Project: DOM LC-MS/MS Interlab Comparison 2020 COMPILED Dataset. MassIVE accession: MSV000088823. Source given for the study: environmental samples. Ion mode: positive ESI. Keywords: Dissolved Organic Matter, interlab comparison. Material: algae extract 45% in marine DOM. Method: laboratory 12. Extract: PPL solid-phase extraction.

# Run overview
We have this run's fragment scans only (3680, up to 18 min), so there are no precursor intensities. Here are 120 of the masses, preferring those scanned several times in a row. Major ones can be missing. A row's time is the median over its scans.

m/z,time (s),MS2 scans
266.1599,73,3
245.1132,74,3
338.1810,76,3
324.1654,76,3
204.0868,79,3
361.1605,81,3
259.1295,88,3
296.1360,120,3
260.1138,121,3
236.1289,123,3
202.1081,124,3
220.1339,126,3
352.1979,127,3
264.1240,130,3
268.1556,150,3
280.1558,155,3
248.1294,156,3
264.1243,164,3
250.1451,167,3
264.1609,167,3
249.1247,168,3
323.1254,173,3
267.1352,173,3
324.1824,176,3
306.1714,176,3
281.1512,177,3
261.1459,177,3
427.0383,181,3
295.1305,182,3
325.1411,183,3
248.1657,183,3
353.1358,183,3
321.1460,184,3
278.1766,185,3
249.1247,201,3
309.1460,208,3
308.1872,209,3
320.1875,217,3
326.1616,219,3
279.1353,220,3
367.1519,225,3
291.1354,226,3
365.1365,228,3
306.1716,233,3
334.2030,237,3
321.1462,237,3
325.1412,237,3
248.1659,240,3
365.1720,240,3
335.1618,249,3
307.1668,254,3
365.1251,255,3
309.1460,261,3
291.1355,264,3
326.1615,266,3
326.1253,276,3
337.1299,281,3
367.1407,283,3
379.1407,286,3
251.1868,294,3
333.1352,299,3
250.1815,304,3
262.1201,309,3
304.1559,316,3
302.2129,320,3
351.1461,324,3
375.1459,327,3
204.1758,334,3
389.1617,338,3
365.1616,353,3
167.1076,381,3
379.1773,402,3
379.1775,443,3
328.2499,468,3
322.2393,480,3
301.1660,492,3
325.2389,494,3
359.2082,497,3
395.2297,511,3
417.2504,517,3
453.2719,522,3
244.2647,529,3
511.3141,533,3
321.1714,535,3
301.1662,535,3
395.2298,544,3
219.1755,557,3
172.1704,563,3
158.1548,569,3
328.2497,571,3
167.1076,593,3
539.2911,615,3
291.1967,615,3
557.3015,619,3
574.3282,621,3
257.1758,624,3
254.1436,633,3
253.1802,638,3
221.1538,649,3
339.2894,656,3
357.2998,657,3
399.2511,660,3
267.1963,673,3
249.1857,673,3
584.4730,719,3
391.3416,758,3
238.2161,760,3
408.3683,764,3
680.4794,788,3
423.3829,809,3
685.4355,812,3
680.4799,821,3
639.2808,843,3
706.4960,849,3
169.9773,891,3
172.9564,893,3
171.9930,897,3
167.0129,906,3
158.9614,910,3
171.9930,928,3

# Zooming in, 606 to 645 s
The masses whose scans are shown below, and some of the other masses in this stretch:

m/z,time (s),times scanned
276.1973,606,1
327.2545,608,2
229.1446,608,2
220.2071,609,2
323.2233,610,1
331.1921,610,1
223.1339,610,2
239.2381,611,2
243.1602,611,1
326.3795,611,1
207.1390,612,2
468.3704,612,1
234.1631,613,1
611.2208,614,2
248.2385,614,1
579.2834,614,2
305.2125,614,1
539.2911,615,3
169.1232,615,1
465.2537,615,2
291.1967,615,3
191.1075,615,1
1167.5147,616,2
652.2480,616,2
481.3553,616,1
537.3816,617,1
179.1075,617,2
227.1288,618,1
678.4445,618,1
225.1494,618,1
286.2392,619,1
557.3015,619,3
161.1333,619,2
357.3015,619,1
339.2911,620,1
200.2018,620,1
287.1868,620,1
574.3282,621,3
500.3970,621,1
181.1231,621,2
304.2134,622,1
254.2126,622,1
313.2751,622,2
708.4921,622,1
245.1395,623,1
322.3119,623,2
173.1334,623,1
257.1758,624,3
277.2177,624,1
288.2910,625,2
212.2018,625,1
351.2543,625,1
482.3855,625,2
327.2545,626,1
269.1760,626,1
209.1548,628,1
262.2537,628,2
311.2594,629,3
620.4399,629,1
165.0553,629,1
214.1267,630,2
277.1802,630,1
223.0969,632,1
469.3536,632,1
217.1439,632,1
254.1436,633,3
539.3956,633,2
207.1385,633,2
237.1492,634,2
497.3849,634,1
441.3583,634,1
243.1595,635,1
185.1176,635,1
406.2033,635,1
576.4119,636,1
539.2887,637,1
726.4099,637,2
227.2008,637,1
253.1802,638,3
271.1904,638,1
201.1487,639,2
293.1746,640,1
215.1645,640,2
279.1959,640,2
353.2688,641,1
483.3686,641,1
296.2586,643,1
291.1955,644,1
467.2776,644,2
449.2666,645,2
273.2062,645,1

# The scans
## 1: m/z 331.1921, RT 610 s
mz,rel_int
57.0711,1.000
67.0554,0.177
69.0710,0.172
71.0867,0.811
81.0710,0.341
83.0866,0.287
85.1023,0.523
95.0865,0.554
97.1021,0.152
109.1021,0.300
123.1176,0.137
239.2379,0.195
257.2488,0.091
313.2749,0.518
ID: Ion C18H28NaO4+, likely [M+Na]+ of C18H28O4; structure open.
Chance of each structure for C18H28O4 [M+Na]+: 5-O-Methylembelin, CCCCCCCCCCCC1=C(O)C(=O)C=C(OC)C1=O, p=22%; none of these, p=78%
Annotated peaks: 123.1176 C9H15+; 109.1021 C8H13+; 97.1021 C7H13+; 95.0865 C7H11+; 85.1023 C6H13+; 83.0866 C6H11+; 81.0710 C6H9+; 71.0867 C5H11+; 69.0710 C5H9+; 67.0554 C5H7+; 57.0711 C4H9+

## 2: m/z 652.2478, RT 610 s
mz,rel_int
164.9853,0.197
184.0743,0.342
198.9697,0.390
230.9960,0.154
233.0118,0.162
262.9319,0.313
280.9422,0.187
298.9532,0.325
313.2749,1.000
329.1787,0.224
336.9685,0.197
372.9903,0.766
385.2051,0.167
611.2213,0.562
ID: Unassigned.

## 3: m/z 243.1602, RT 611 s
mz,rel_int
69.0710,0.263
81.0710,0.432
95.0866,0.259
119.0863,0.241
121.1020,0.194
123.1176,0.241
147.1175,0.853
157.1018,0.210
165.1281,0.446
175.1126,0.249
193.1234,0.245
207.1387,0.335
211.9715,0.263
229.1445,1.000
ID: A weak lead: FA 12:2;O2 methyl ester, C13H22O4, [M+H]+.
Annotated peaks: 229.1445 C12H21O4+ loss of CH2; 207.1387 C13H19O2+ loss of 2 H2O; 193.1234 C12H17O2+; 175.1126 C12H15O+; 165.1281 C11H17O+ loss of C2H6O3; 157.1018 C12H13+; 147.1175 C11H15+; 123.1176 C9H15+; 119.0863 C9H11+; 95.0866 C7H11+; 81.0710 C6H9+; 69.0710 C5H9+

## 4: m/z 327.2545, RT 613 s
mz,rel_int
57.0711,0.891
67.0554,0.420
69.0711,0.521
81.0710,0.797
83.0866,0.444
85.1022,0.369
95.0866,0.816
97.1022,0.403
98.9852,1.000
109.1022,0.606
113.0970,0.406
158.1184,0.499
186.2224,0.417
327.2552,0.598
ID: Ion formula C19H35O4+; adduct and structure open.
Annotated peaks: 327.2552 C19H35O4+ (precursor); 113.0970 C7H13O+; 109.1022 C8H13+; 97.1022 C7H13+; 95.0866 C7H11+; 85.1022 C6H13+; 83.0866 C6H11+; 81.0710 C6H9+; 69.0711 C5H9+; 67.0554 C5H7+; 57.0711 C4H9+

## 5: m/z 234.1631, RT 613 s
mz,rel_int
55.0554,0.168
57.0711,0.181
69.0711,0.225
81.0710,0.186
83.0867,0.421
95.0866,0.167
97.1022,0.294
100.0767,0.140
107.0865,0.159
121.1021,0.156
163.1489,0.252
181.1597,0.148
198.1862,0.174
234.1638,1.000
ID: [M+H]+ of C12H24ClNO; a weak lead is 12-chlorododecanamide, NC(=O)CCCCCCCCCCCCl or something close to it.
Annotated peaks: 234.1638 C12H25ClNO+ (precursor); 198.1862 C12H24NO+ loss of HCl; 107.0865 C8H11+; 100.0767 C5H10NO+; 97.1022 C7H13+; 95.0866 C7H11+; 83.0867 C6H11+; 81.0710 C6H9+; 69.0711 C5H9+; 57.0711 C4H9+; 55.0554 C4H7+

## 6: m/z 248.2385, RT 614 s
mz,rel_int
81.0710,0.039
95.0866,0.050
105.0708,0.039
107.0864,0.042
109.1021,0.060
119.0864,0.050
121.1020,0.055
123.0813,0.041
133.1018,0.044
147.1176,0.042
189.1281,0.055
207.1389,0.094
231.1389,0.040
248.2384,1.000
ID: Fragments with one fitting formula: 147.1176 C11H15+, 119.0864 C9H11+, 109.1021 C8H13+, 107.0864 C8H11+, 105.0708 C8H9+, 95.0866 C7H11+, 81.0710 C6H9+.

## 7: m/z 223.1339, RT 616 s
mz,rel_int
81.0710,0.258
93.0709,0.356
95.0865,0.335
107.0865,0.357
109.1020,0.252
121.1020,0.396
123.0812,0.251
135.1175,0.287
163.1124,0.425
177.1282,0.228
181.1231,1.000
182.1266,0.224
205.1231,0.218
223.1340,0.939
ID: Ion formula C13H19O3+; adduct and structure open.
Annotated peaks: 223.1340 C13H19O3+ (precursor); 205.1231 C13H17O2+ loss of H2O; 181.1231 C11H17O2+ loss of C2H2O; 177.1282 C12H17O+ loss of CH2O2; 163.1124 C11H15O+ loss of C2H4O2; 135.1175 C10H15+ loss of C3H4O3; 109.1020 C8H13+; 107.0865 C8H11+; 95.0865 C7H11+; 93.0709 C7H9+; 81.0710 C6H9+

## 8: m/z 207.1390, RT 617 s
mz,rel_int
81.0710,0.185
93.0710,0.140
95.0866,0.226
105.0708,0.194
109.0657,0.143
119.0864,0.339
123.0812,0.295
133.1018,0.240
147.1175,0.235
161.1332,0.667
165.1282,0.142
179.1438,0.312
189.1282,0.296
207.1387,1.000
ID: Ion formula C13H19O2+; adduct and structure open.
Annotated peaks: 207.1387 C13H19O2+ (precursor); 189.1282 C13H17O+ loss of H2O; 179.1438 C12H19O+ loss of CO; 165.1282 C11H17O+ loss of C2H2O; 161.1332 C12H17+ loss of CH2O2; 147.1175 C11H15+ loss of C2H4O2; 119.0864 C9H11+ loss of C4H8O2; 109.0657 C7H9O+ loss of C6H10O; 105.0708 C8H9+; 95.0866 C7H11+; 93.0710 C7H9+; 81.0710 C6H9+

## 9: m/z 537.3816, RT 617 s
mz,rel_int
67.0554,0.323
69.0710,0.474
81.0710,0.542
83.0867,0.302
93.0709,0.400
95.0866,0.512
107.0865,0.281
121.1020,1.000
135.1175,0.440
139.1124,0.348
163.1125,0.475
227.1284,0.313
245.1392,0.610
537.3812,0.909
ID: Best ion formula, uncertain: C31H53O7+.
Annotated peaks: 537.3812 C31H53O7+ (precursor); 245.1392 C12H21O5+; 227.1284 C12H19O4+; 163.1125 C11H15O+; 139.1124 C9H15O+; 135.1175 C10H15+; 107.0865 C8H11+; 95.0866 C7H11+; 93.0709 C7H9+; 83.0867 C6H11+; 81.0710 C6H9+; 69.0710 C5H9+; 67.0554 C5H7+

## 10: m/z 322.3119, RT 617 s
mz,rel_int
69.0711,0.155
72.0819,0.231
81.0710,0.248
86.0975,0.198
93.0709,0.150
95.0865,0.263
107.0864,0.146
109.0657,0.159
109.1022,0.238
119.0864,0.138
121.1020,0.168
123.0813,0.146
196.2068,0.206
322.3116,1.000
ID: Best ion formula, uncertain: C21H40NO+. A better scan would help confirm this.
Annotated peaks: 322.3116 C21H40NO+ (precursor); 196.2068 C13H26N+; 119.0864 C9H11+; 109.1022 C8H13+; 109.0657 C7H9O+; 107.0864 C8H11+; 95.0865 C7H11+; 93.0709 C7H9+; 86.0975 C5H12N+; 81.0710 C6H9+; 72.0819 C4H10N+; 69.0711 C5H9+

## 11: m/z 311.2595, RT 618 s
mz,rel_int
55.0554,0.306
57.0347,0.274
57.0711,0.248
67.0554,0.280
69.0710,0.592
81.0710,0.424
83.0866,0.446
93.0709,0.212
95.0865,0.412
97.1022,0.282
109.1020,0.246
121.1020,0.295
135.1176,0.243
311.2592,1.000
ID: Ion formula C19H35O3+; adduct and structure open.
Annotated peaks: 311.2592 C19H35O3+ (precursor); 135.1176 C10H15+; 109.1020 C8H13+; 97.1022 C7H13+; 95.0865 C7H11+; 93.0709 C7H9+; 83.0866 C6H11+; 81.0710 C6H9+; 69.0710 C5H9+; 67.0554 C5H7+; 57.0711 C4H9+; 57.0347 C3H5O+; 55.0554 C4H7+

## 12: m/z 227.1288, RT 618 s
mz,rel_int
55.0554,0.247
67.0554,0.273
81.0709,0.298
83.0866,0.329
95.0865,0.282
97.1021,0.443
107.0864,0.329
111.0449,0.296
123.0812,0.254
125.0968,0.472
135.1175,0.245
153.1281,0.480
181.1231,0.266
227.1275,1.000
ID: Ion formula C12H19O4+; adduct and structure open.
Annotated peaks: 227.1275 C12H19O4+ (precursor); 181.1231 C11H17O2+ loss of CH2O2; 153.1281 C10H17O+ loss of C2H2O3; 135.1175 C10H15+ loss of C2H4O4; 125.0968 C8H13O+; 111.0449 C6H7O2+; 107.0864 C8H11+; 97.1021 C7H13+; 95.0865 C7H11+; 83.0866 C6H11+; 81.0709 C6H9+; 67.0554 C5H7+; 55.0554 C4H7+

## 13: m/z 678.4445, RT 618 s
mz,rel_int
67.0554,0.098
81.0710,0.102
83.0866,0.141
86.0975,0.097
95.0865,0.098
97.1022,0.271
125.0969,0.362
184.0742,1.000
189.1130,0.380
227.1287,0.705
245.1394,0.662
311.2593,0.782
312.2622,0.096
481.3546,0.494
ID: Fragments with one fitting formula: 97.1022 C7H13+, 95.0865 C7H11+, 86.0975 C5H12N+, 83.0866 C6H11+, 81.0710 C6H9+, 67.0554 C5H7+.

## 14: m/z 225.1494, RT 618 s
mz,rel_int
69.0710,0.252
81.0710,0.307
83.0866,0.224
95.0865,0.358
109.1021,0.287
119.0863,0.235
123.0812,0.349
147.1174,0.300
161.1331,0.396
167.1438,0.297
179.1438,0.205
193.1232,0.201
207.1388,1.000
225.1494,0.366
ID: Ion C13H21O3+, likely [M+H]+ of C13H20O3; structure open.
Annotated peaks: 225.1494 C13H21O3+ (precursor); 207.1388 C13H19O2+ loss of H2O; 193.1232 C12H17O2+ loss of CH4O; 179.1438 C12H19O+ loss of CH2O2; 167.1438 C11H19O+ loss of C2H2O2; 161.1331 C12H17+ loss of CH2O2 + H2O; 147.1174 C11H15+ loss of C2H6O3; 119.0863 C9H11+; 109.1021 C8H13+; 95.0865 C7H11+; 83.0866 C6H11+; 81.0710 C6H9+; 69.0710 C5H9+

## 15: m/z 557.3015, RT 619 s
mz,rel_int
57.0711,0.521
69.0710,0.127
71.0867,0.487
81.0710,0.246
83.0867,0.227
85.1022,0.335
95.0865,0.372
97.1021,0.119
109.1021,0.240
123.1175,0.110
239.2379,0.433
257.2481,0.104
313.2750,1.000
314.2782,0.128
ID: Likely the lipid SQMG 16:0 (C25H48O11S, [M+H]+).
Annotated peaks: 313.2750 C19H37O3+; 257.2481 C16H33O2+; 239.2379 C16H31O+; 123.1175 C9H15+; 109.1021 C8H13+; 97.1021 C7H13+; 95.0865 C7H11+; 85.1022 C6H13+; 83.0867 C6H11+; 81.0710 C6H9+; 71.0867 C5H11+; 69.0710 C5H9+; 57.0711 C4H9+

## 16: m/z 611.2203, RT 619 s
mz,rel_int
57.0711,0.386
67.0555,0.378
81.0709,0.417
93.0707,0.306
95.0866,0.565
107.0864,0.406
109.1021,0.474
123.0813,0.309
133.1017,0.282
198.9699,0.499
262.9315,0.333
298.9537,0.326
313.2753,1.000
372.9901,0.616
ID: Tentative formulas, best first: C25H39O17+ 0.80. If C25H39O17+: fragment formulas: 109.1021 C8H13+, 107.0864 C8H11+, 95.0866 C7H11+, 93.0707 C7H9+, 81.0709 C6H9+, 67.0555 C5H7+, 57.0711 C4H9+.

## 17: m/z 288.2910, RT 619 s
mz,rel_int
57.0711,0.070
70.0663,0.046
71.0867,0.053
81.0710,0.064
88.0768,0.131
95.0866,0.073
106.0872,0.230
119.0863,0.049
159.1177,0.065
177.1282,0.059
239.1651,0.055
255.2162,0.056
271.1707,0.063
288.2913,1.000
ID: Ion formula C17H38NO2+; adduct and structure open.
Annotated peaks: 288.2913 C17H38NO2+ (precursor); 106.0872 C4H12NO2+; 95.0866 C7H11+; 88.0768 C4H10NO+; 81.0710 C6H9+; 71.0867 C5H11+; 70.0663 C4H8N+; 57.0711 C4H9+

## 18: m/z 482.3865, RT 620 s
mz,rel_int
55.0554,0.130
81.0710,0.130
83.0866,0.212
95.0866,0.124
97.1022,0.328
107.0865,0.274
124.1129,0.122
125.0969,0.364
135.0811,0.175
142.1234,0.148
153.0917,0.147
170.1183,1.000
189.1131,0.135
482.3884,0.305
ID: Ion formula C28H52NO5+; adduct and structure open. Another ion of the same compound would help confirm this.
Annotated peaks: 482.3884 C28H52NO5+ (precursor); 189.1131 C9H17O4+; 170.1183 C9H16NO2+; 153.0917 C9H13O2+; 142.1234 C8H16NO+; 125.0969 C8H13O+; 124.1129 C8H14N+; 107.0865 C8H11+; 97.1022 C7H13+; 95.0866 C7H11+; 83.0866 C6H11+; 81.0710 C6H9+; 55.0554 C4H7+

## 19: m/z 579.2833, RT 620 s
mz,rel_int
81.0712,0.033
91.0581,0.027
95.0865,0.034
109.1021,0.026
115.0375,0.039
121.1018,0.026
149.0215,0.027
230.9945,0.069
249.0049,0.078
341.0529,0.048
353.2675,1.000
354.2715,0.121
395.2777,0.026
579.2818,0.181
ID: Comes out with scan 15, and the two masses fit one molecule, C25H48O11S, as [M+H]+ there and [M+Na]+ here. Likely the lipid SQMG 16:0 (C25H48O11S, [M+Na]+).
Annotated peaks: 579.2818 C25H48NaO11S+ (precursor); 353.2675 C19H38NaO4+; 341.0529 C9H18NaO10S+

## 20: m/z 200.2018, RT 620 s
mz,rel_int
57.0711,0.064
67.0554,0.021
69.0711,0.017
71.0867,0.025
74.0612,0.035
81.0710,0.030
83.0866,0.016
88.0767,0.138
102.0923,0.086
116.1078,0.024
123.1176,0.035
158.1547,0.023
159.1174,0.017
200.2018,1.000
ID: Likely Dodecanamide, CCCCCCCCCCCC(N)=O or a close isomer (C12H25NO, [M+H]+).
Annotated peaks: 200.2018 C12H26NO+ (precursor); 158.1547 C9H20NO+ loss of C3H6; 123.1176 C9H15+; 116.1078 C6H14NO+ loss of C6H12; 102.0923 C5H12NO+ loss of C7H14; 88.0767 C4H10NO+; 83.0866 C6H11+; 81.0710 C6H9+; 74.0612 C3H8NO+; 71.0867 C5H11+; 69.0711 C5H9+; 67.0554 C5H7+; 57.0711 C4H9+

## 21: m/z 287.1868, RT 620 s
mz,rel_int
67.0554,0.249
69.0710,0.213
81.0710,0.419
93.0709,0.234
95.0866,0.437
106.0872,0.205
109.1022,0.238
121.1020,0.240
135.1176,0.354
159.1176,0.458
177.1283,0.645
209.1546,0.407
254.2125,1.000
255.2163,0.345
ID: Ion C15H27O5+, likely [M+H]+ of C15H26O5; structure open.
Annotated peaks: 209.1546 C13H21O2+ loss of C2H6O3; 177.1283 C12H17O+; 159.1176 C12H15+; 135.1176 C10H15+; 109.1022 C8H13+; 95.0866 C7H11+; 93.0709 C7H9+; 81.0710 C6H9+; 69.0710 C5H9+; 67.0554 C5H7+

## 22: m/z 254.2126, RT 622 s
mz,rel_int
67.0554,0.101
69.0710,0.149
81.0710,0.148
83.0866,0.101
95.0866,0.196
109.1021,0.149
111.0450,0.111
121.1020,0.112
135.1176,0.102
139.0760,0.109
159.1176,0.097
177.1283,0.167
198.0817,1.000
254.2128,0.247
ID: Ion C15H28NO2+, likely [M+NH4]+ of C15H24O2; structure open.
Annotated peaks: 254.2128 C15H28NO2+ (precursor); 177.1283 C12H17O+; 159.1176 C12H15+; 139.0760 C8H11O2+; 135.1176 C10H15+; 111.0450 C6H7O2+; 109.1021 C8H13+; 95.0866 C7H11+; 83.0866 C6H11+; 81.0710 C6H9+; 69.0710 C5H9+; 67.0554 C5H7+

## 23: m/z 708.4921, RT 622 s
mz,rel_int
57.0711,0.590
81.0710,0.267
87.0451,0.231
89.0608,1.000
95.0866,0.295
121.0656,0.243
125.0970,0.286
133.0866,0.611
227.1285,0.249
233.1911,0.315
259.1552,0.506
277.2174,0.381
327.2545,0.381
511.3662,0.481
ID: [M+NH4]+ of C36H66O12; best candidate, uncertain: Octoxynol-11, CC(C)(C)CC(C)(C)c1ccc(OCCOCCOCCOCCOCCOCCOCCOCCOCCOCCOCCO)cc1. Likely class: Benzene and substituted derivatives. A better scan would help confirm this.
Chance of each structure for C36H66O12 [M+NH4]+: Octoxynol-11, CC(C)(C)CC(C)(C)c1ccc(OCCOCCOCCOCCOCCOCCOCCOCCOCCOCCOCCO)cc1, p=69%; CCCCCCCCc1ccc(OCCOCCOCCOCCOCCOCCOCCOCCOCCOCCOCCO)cc1, p=3%; none of these, p=28%
Annotated peaks: 327.2545 C19H35O4+; 277.2174 C18H29O2+; 259.1552 C13H23O5+; 233.1911 C16H25O+; 227.1285 C12H19O4+; 125.0970 C8H13O+; 121.0656 C8H9O+; 95.0866 C7H11+; 89.0608 C4H9O2+; 87.0451 C4H7O2+; 81.0710 C6H9+; 57.0711 C4H9+

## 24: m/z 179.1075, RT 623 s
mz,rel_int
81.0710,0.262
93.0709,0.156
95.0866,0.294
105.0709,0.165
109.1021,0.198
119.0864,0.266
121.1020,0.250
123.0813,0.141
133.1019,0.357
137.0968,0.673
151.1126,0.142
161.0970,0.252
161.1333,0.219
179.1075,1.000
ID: Ion C11H15O2+, likely [M+H]+ of C11H14O2; structure open.
Chance of each structure for C11H14O2 [M+H]+: 3-acetyl-2,4,4-trimethylcyclohexa-2,5-dien-1-one, CC(=O)C1=C(C)C(=O)C=CC1(C)C, p=16%; 2,6-dimethyl-6-(2-oxopropyl)cyclohexa-2,4-dien-1-one, CC(=O)CC1(C)C=CC=C(C)C1=O, p=10%; 5-acetyl-4,6,6-trimethylcyclohexa-2,4-dien-1-one, CC(=O)C1=C(C)C=CC(=O)C1(C)C, p=7%; none of these, p=67%
Annotated peaks: 179.1075 C11H15O2+ (precursor); 161.0970 C11H13O+ loss of H2O; 151.1126 C10H15O+ loss of CO; 137.0968 C9H13O+ loss of C2H2O; 119.0864 C9H11+ loss of C2H4O2; 109.1021 C8H13+ loss of C3H2O2; 105.0709 C8H9+ loss of C3H6O2; 95.0866 C7H11+ loss of C4H4O2; 93.0709 C7H9+ loss of C4H6O2; 81.0710 C6H9+ loss of C5H6O2

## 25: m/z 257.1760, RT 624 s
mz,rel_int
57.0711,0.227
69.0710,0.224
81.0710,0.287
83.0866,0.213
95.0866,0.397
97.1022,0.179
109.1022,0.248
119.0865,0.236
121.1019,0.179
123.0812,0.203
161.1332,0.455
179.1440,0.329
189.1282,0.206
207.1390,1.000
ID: Ion C14H25O4+, likely [M+H]+ of C14H24O4; structure open.
Annotated peaks: 207.1390 C13H19O2+; 189.1282 C13H17O+; 179.1440 C12H19O+ loss of C2H6O3; 161.1332 C12H17+; 119.0865 C9H11+; 109.1022 C8H13+; 97.1022 C7H13+; 95.0866 C7H11+; 83.0866 C6H11+; 81.0710 C6H9+; 69.0710 C5H9+; 57.0711 C4H9+

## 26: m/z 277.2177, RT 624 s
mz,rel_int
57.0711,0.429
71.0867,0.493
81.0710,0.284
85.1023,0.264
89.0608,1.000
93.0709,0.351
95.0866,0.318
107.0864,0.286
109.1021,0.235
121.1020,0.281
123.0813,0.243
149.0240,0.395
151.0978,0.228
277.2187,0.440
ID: Ion formula C18H29O2+; adduct and structure open.
Annotated peaks: 277.2187 C18H29O2+ (precursor); 109.1021 C8H13+; 107.0864 C8H11+; 95.0866 C7H11+; 93.0709 C7H9+; 85.1023 C6H13+; 81.0710 C6H9+; 71.0867 C5H11+; 57.0711 C4H9+

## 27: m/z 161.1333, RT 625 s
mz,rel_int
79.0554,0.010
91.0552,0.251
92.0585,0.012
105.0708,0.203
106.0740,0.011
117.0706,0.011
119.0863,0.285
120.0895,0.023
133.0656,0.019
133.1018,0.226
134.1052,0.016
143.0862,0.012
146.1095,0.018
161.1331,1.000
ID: Ion formula C12H17+; adduct and structure open.
Annotated peaks: 161.1331 C12H17+ (precursor); 119.0863 C9H11+ loss of C3H6; 105.0708 C8H9+ loss of C4H8; 91.0552 C7H7+ loss of C5H10

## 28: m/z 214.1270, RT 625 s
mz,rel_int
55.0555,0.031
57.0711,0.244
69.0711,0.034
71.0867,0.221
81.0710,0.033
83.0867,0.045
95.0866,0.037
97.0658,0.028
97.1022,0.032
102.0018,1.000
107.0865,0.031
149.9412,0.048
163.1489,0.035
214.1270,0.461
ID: Octhilinone, CCCCCCCCn1sccc1=O or a close isomer (C11H19NOS, [M+H]+).
Chance of each structure for C11H19NOS [M+H]+: Octhilinone, CCCCCCCCn1sccc1=O, p=47%; none of these, p=53%
Annotated peaks: 214.1270 C11H20NOS+ (precursor); 102.0018 C3H4NOS+; 83.0867 C6H11+; 71.0867 C5H11+; 57.0711 C4H9+

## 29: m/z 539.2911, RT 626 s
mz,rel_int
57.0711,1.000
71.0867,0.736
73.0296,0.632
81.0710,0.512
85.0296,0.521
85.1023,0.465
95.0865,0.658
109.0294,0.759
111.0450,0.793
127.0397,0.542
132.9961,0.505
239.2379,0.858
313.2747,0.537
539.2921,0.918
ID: Ion formula C25H47O10S+; adduct and structure open. Another ion of the same compound would help confirm this.
Annotated peaks: 539.2921 C25H47O10S+ (precursor); 313.2747 C19H37O3+; 239.2379 C16H31O+; 132.9961 C4H5O3S+; 127.0397 C6H7O3+; 111.0450 C6H7O2+; 109.0294 C6H5O2+; 95.0865 C7H11+; 85.1023 C6H13+; 85.0296 C4H5O2+; 81.0710 C6H9+; 73.0296 C3H5O2+; 71.0867 C5H11+; 57.0711 C4H9+

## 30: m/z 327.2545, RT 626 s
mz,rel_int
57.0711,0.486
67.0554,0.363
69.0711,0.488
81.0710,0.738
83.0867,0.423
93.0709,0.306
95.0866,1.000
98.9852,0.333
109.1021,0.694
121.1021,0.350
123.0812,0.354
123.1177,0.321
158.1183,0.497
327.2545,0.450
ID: Ion formula C19H35O4+; adduct and structure open.
Annotated peaks: 327.2545 C19H35O4+ (precursor); 123.1177 C9H15+; 109.1021 C8H13+; 95.0866 C7H11+; 93.0709 C7H9+; 83.0867 C6H11+; 81.0710 C6H9+; 69.0711 C5H9+; 67.0554 C5H7+; 57.0711 C4H9+

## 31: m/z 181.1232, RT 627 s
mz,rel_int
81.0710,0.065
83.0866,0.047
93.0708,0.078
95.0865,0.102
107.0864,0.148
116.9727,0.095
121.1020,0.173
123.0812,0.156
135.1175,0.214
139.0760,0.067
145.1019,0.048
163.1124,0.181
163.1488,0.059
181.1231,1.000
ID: Ion formula C11H17O2+; adduct and structure open.
Annotated peaks: 181.1231 C11H17O2+ (precursor); 163.1124 C11H15O+ loss of H2O; 145.1019 C11H13+ loss of 2 H2O; 139.0760 C8H11O2+ loss of C3H6; 135.1175 C10H15+ loss of CH2O2; 107.0864 C8H11+ loss of C3H6O2; 95.0865 C7H11+ loss of C4H6O2; 93.0708 C7H9+ loss of C4H8O2; 83.0866 C6H11+ loss of C5H6O2; 81.0710 C6H9+

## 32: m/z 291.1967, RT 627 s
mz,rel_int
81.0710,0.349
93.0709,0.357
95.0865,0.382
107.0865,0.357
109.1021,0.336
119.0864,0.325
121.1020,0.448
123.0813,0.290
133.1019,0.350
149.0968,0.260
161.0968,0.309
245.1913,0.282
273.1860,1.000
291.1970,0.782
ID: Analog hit: FA 18:2;O3 | [M+H-2H2O]+ | delta -2.0157 | -H2. That gives C18H27O3+. The formula is firmer than the structure.
Annotated peaks: 291.1970 C18H27O3+ (precursor); 273.1860 C18H25O2+ loss of H2O; 245.1913 C17H25O+ loss of CH2O2; 161.0968 C11H13O+; 149.0968 C10H13O+; 119.0864 C9H11+; 109.1021 C8H13+; 107.0865 C8H11+; 95.0865 C7H11+; 93.0709 C7H9+; 81.0710 C6H9+

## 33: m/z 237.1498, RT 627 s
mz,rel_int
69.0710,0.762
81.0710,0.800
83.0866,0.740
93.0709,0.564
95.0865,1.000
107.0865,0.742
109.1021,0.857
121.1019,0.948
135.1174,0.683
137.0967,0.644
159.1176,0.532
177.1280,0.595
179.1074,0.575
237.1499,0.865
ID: Ion formula C14H21O3+; adduct and structure open.
Annotated peaks: 237.1499 C14H21O3+ (precursor); 179.1074 C11H15O2+ loss of C3H6O; 177.1280 C12H17O+ loss of C2H4O2; 159.1176 C12H15+ loss of C2H6O3; 137.0967 C9H13O+; 135.1174 C10H15+; 109.1021 C8H13+; 107.0865 C8H11+; 95.0865 C7H11+; 93.0709 C7H9+; 83.0866 C6H11+; 81.0710 C6H9+; 69.0710 C5H9+

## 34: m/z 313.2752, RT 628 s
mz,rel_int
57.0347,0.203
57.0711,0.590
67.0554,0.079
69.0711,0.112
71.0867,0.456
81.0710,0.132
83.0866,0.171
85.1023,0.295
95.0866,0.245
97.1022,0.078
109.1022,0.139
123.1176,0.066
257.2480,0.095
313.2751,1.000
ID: Ion formula C19H37O3+; adduct and structure open.
Annotated peaks: 313.2751 C19H37O3+ (precursor); 257.2480 C16H33O2+ loss of C3H4O; 123.1176 C9H15+; 109.1022 C8H13+; 97.1022 C7H13+; 95.0866 C7H11+; 85.1023 C6H13+; 83.0866 C6H11+; 81.0710 C6H9+; 71.0867 C5H11+; 69.0711 C5H9+; 67.0554 C5H7+; 57.0711 C4H9+; 57.0347 C3H5O+

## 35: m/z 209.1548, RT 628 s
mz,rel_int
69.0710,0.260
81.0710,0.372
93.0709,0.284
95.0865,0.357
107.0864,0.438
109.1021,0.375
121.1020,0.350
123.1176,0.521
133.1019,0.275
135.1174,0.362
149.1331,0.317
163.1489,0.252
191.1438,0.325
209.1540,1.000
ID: Ion formula C13H21O2+; adduct and structure open.
Annotated peaks: 209.1540 C13H21O2+ (precursor); 191.1438 C13H19O+ loss of H2O; 163.1489 C12H19+ loss of CH2O2; 149.1331 C11H17+ loss of C2H4O2; 135.1174 C10H15+ loss of C3H6O2; 123.1176 C9H15+ loss of C4H6O2; 109.1021 C8H13+; 107.0864 C8H11+; 95.0865 C7H11+; 93.0709 C7H9+; 81.0710 C6H9+; 69.0710 C5H9+

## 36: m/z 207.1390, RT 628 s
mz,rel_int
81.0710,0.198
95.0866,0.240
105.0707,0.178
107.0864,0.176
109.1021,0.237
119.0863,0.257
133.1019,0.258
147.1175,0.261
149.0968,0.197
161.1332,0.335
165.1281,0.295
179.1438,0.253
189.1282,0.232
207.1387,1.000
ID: Ion formula C13H19O2+; adduct and structure open.
Annotated peaks: 207.1387 C13H19O2+ (precursor); 189.1282 C13H17O+ loss of H2O; 179.1438 C12H19O+ loss of CO; 165.1281 C11H17O+ loss of C2H2O; 161.1332 C12H17+ loss of CH2O2; 149.0968 C10H13O+ loss of C3H6O; 147.1175 C11H15+ loss of C2H4O2; 119.0863 C9H11+ loss of C4H8O2; 109.1021 C8H13+ loss of C5H6O2; 107.0864 C8H11+; 105.0707 C8H9+; 95.0866 C7H11+; 81.0710 C6H9+

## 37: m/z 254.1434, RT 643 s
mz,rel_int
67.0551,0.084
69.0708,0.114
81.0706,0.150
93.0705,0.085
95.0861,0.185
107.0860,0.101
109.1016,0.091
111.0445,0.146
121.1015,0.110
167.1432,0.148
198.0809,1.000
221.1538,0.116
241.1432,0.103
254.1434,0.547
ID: Likely Irgarol, CSc1nc(NC2CC2)nc(NC(C)(C)C)n1 or a close isomer (C11H19N5S, [M+H]+).
Chance of each structure for C11H19N5S [M+H]+: Irgarol, CSc1nc(NC2CC2)nc(NC(C)(C)C)n1, p=13%; none of these, p=87%
Annotated peaks: 254.1434 C11H20N5S+ (precursor); 198.0809 C7H12N5S+ loss of C4H8; 109.1016 C8H13+; 107.0860 C8H11+; 95.0861 C7H11+; 93.0705 C7H9+; 81.0706 C6H9+; 69.0708 C5H9+; 67.0551 C5H7+

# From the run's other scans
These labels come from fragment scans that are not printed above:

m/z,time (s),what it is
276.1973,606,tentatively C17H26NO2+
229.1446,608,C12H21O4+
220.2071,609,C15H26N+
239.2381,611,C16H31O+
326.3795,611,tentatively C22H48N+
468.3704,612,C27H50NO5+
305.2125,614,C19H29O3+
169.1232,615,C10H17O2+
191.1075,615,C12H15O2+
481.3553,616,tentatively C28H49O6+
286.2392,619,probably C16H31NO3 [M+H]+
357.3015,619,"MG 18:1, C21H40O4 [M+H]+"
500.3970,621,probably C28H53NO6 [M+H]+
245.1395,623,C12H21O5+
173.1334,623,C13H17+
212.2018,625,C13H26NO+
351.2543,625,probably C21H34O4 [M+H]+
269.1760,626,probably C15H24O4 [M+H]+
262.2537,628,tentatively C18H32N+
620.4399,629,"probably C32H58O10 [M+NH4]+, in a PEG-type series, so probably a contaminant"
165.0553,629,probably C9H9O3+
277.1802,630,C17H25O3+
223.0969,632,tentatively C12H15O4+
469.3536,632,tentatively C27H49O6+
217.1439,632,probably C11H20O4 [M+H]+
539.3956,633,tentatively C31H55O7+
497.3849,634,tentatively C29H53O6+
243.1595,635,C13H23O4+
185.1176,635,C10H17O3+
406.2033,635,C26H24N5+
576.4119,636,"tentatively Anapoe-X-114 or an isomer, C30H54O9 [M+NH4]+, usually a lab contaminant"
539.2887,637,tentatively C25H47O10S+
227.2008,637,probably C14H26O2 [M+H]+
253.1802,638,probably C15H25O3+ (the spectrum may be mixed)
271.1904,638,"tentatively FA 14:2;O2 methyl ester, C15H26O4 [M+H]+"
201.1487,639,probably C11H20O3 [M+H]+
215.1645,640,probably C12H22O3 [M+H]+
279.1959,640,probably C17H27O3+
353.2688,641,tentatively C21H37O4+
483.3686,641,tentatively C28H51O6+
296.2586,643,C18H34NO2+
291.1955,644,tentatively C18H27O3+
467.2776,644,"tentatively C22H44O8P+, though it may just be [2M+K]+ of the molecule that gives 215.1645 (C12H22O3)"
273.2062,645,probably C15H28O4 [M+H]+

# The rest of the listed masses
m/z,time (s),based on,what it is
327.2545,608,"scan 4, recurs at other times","C19H35O4+ (perhaps background, or a peak's tail)"
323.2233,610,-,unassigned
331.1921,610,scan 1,probably C18H28O4 [M+Na]+
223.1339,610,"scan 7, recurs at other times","C13H19O3+ (perhaps background, or a peak's tail)"
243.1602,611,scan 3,"tentatively FA 12:2;O2 methyl ester, C13H22O4 [M+H]+"
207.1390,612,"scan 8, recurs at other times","C13H19O2+ (perhaps background, or a peak's tail)"
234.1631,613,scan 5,"tentatively 12-chlorododecanamide or an isomer, C12H24ClNO [M+H]+"
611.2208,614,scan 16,unassigned
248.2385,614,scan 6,unassigned
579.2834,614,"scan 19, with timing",probably [M+Na]+ of the molecule that gives 557.3015 (likely SQMG 16:0)
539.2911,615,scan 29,probably C25H47O10S+
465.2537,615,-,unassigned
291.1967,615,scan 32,C18H27O3+
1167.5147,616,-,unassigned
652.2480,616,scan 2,unassigned
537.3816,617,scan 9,tentatively C31H53O7+
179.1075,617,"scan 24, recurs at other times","probably C11H14O2 [M+H]+ (perhaps background, or a peak's tail)"
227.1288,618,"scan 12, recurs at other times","C12H19O4+ (perhaps background, or a peak's tail)"
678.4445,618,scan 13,unassigned
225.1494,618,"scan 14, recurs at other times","probably C13H20O3 [M+H]+ (perhaps background, or a peak's tail)"
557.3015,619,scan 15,"likely SQMG 16:0, C25H48O11S [M+H]+"
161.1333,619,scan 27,C12H17+
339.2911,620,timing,probably [M+H-H2O]+ of the molecule that gives 357.3015 (MG 18:1)
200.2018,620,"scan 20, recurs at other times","likely Dodecanamide or an isomer, C12H25NO [M+H]+, usually a lab contaminant (perhaps background, or a peak's tail)"
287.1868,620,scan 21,probably C15H26O5 [M+H]+
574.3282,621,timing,probably [M+NH4]+ of the molecule that gives 557.3015 (likely SQMG 16:0)
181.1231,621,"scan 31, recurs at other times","C11H17O2+ (perhaps background, or a peak's tail)"
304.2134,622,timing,probably [M+NH4]+ of the molecule that gives 287.1868 (C15H26O5)
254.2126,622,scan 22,probably C15H24O2 [M+NH4]+
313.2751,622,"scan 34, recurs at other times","C19H37O3+ (perhaps background, or a peak's tail)"
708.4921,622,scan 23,"tentatively Octoxynol-11, C36H66O12 [M+NH4]+, usually a lab contaminant"
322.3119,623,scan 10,tentatively C21H40NO+
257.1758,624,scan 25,probably C14H24O4 [M+H]+
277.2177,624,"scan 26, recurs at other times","C18H29O2+ (perhaps background, or a peak's tail)"
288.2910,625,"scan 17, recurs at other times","C17H38NO2+ (perhaps background, or a peak's tail)"
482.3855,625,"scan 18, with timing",probably [M+H-H2O]+ of the molecule that gives 500.3970 (C28H53NO6)
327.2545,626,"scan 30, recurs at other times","C19H35O4+ (perhaps background, or a peak's tail)"
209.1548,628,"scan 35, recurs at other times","C13H21O2+ (perhaps background, or a peak's tail)"
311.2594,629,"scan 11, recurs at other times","C19H35O3+ (perhaps background, or a peak's tail)"
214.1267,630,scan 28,"Octhilinone or an isomer, C11H19NOS [M+H]+, usually a lab contaminant"
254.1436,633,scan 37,"likely Irgarol or an isomer, C11H19N5S [M+H]+"
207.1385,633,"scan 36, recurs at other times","C13H19O2+ (perhaps background, or a peak's tail)"
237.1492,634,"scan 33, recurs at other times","C14H21O3+ (perhaps background, or a peak's tail)"
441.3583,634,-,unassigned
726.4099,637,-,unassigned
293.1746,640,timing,probably [M+Na]+ of the molecule that gives 271.1904 (tentatively FA 14:2;O2 methyl ester)
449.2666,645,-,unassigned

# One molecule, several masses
- At 619 s, 3 masses probably come from one molecule, likely SQMG 16:0 (C25H48O11S): 557.3015 [M+H]+, 579.2834 [M+Na]+ and 574.3282 [M+NH4]+.
- At 619 s, 2 masses probably come from one molecule, MG 18:1 (C21H40O4): 357.3015 [M+H]+ and 339.2911 [M+H-H2O]+.
- At 620 s, 2 masses probably come from one molecule, C15H26O5: 287.1868 [M+H]+ and 304.2134 [M+NH4]+.
- At 621 s, 2 masses probably come from one molecule, C28H53NO6: 500.3970 [M+H]+ and 482.3855 [M+H-H2O]+.
- At 638 s, 2 masses probably come from one molecule, tentatively FA 14:2;O2 methyl ester (C15H26O4): 271.1904 [M+H]+ and 293.1746 [M+Na]+.